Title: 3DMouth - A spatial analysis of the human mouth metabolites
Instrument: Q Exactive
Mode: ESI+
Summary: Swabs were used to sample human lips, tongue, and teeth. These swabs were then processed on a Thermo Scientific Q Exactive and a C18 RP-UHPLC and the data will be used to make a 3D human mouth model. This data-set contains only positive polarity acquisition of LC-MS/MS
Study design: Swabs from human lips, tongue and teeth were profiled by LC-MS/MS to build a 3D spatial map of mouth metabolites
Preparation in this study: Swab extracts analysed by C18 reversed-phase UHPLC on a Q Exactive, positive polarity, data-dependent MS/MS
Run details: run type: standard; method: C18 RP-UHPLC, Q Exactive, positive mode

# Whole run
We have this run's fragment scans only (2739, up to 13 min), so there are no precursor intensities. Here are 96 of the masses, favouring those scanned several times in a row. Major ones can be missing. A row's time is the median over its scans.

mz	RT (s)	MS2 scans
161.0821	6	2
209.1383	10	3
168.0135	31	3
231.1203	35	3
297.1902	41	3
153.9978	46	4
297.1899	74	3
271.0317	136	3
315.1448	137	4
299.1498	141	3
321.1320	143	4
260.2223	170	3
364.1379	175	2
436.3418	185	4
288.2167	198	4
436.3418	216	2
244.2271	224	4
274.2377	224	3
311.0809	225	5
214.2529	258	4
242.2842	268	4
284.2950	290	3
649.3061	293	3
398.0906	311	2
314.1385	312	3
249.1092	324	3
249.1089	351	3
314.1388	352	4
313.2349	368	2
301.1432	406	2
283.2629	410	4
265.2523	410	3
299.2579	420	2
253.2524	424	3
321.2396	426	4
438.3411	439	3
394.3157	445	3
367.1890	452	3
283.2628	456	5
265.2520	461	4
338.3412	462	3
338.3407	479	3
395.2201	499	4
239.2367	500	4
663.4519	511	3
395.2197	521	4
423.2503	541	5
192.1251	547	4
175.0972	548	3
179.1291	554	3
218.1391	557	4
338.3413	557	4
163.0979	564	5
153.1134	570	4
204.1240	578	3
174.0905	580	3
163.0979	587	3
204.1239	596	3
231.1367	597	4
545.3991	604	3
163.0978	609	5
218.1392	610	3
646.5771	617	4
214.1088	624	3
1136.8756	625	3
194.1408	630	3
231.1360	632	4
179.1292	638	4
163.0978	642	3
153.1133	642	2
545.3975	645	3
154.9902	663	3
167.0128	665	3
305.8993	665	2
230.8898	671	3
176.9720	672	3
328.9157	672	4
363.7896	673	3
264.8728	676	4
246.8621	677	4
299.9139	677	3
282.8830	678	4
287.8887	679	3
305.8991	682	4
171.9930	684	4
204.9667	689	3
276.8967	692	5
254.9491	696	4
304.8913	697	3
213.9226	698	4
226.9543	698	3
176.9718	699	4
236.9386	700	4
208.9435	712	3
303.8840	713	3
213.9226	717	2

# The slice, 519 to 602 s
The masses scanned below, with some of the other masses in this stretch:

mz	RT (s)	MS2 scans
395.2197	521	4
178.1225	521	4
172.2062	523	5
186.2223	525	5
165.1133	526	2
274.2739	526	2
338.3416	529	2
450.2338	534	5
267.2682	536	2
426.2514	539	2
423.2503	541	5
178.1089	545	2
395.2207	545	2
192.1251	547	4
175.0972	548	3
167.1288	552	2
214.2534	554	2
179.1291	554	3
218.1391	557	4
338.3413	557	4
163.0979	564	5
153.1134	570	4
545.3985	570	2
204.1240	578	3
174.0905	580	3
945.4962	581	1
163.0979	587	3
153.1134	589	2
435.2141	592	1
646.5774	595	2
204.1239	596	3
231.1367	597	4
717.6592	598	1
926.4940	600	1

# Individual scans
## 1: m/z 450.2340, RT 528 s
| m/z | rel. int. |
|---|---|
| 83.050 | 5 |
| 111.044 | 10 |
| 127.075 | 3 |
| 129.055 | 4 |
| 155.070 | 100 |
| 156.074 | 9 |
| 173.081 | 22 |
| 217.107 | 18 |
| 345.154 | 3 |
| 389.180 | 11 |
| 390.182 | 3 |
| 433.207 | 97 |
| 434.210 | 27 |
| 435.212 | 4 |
Neutral losses: NH3 to 433.207. [M+NH4]+ of C20H32O10, probably 1,4,7,14,17,20-hexaoxacyclohexacosane-8,13,21,26-tetrone, O=C1CCCCC(=O)OCCOCCOC(=O)CCCCC(=O)OCCOCCO1. Estimated probability 0.74. Class: Carboxylic acids and derivatives.
Possible structures for C20H32O10 [M+NH4]+ (probability): 1,4,7,14,17,20-hexaoxacyclohexacosane-8,13,21,26-tetrone, O=C1CCCCC(=O)OCCOCCOC(=O)CCCCC(=O)OCCOCCO1 (74%) | other (26%)

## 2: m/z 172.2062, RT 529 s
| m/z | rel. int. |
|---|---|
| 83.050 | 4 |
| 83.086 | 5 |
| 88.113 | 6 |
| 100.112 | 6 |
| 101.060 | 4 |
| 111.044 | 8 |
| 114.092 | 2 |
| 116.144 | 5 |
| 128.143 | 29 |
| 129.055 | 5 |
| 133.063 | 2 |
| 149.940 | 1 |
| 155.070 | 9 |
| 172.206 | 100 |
Neutral losses: C4H8 to 116.144. C11H26N+; most likely C11H25N as [M+H]+. No structure assigned. Estimated probability 0.78. Class: Organonitrogen compounds. A better scan would help confirm this.

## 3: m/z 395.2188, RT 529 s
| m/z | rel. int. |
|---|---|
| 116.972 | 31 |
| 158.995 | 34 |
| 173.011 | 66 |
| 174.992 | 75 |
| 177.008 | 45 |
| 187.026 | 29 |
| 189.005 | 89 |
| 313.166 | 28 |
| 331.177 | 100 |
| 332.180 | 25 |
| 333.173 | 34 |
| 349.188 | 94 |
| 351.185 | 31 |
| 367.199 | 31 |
No confident match or formula.

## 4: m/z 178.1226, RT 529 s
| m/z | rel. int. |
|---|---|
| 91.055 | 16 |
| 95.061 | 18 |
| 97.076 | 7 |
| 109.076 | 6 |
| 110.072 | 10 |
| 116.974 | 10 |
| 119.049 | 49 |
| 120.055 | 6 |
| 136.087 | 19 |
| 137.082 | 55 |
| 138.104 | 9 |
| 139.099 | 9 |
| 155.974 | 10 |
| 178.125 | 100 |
Neutral losses: C3H9N to 119.049. The ion is C11H16NO+.

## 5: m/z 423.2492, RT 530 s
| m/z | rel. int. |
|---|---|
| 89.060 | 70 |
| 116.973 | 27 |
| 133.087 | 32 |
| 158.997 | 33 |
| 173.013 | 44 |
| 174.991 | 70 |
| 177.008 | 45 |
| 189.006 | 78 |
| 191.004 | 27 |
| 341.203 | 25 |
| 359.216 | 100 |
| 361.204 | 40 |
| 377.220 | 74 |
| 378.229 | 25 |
Neutral losses: CH3NO to 378.229. Small ions: 89.060 C4H9O2+.

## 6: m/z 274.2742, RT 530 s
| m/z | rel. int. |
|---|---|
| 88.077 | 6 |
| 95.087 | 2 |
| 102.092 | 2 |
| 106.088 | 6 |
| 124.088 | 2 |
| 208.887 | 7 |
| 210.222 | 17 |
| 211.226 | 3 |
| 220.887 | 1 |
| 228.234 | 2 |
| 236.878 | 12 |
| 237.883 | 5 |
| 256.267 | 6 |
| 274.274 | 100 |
Neutral losses: C2H6O to 228.234. The ion is C16H36NO2+. A better scan would help confirm this. Estimated probability 0.97.

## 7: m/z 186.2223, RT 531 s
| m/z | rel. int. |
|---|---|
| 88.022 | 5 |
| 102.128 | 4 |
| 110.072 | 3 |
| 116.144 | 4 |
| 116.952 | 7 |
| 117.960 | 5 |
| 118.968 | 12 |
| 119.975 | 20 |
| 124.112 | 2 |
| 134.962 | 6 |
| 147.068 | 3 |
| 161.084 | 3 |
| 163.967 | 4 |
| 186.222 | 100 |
Tentative composition C12H28N+. May be an in-source fragment.

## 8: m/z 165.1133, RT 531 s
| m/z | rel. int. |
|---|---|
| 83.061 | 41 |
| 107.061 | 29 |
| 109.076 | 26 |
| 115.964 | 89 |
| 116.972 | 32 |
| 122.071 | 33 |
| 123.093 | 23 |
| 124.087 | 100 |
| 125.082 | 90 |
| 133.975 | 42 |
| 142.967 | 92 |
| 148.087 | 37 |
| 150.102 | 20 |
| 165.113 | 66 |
Neutral losses: NH3 to 148.087. Tentative composition C8H13N4+. Estimated probability 0.85.

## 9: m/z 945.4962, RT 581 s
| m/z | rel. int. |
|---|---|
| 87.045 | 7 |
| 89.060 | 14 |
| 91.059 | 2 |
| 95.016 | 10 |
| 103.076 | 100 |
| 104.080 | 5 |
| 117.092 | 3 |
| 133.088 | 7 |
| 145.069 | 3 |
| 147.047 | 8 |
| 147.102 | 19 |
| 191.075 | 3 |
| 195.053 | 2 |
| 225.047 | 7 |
Small ions: 89.060 C4H9O2+, 87.045 C4H7O2+.

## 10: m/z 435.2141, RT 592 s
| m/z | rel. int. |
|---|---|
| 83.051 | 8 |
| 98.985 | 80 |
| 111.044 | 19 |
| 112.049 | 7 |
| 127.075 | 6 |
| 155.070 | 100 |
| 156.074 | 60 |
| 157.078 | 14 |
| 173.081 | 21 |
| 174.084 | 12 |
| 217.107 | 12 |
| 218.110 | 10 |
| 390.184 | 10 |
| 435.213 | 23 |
Tentative composition C20H33O10+. The selected precursor is its M+2 isotope peak.

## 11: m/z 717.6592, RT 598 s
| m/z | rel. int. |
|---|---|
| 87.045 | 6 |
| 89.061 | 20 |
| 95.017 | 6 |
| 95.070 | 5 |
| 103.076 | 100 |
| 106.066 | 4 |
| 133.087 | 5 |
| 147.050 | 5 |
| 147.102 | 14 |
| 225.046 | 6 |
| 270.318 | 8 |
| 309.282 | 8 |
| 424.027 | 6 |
Small ions: 89.061 C4H9O2+, 87.045 C4H7O2+.

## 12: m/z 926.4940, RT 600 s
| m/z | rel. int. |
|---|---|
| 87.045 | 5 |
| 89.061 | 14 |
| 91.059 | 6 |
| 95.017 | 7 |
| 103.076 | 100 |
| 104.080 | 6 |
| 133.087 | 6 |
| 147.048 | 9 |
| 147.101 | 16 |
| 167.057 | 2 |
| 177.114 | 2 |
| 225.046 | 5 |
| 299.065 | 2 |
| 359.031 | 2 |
Tentative composition C43H76NO20+. Estimated probability 0.51.

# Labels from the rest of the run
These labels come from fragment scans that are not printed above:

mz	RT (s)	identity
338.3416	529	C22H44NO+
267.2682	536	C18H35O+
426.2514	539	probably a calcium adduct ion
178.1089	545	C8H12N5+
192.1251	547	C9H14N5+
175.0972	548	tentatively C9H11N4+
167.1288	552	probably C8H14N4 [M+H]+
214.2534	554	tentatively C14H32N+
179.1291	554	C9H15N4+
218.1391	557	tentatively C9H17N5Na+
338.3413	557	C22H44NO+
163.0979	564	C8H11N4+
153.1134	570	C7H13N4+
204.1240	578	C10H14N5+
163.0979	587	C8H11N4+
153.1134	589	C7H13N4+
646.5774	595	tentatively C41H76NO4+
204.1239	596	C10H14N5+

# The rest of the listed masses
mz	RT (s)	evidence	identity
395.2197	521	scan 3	no label
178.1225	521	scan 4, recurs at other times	probably C11H16NO+ (perhaps background, or a peak's tail)
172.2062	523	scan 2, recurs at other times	probably C11H25N [M+H]+ (perhaps background, or a peak's tail)
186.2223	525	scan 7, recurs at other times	tentatively C12H28N+ (perhaps background, or a peak's tail)
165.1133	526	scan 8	tentatively C8H13N4+
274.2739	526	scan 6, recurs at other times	probably C16H36NO2+ (perhaps background, or a peak's tail)
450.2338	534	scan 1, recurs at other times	likely 1,4,7,14,17,20-hexaoxacyclohexacosane-8,13,21,26-tetrone, C20H32O10 [M+NH4]+, usually a lab contaminant (perhaps background, or a peak's tail)
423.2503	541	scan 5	no label
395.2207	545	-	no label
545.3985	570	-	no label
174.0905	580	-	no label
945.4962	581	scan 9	no label
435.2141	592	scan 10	perhaps an isotope peak of C20H33O10+
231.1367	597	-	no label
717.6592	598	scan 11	no label
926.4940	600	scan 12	tentatively C43H76NO20+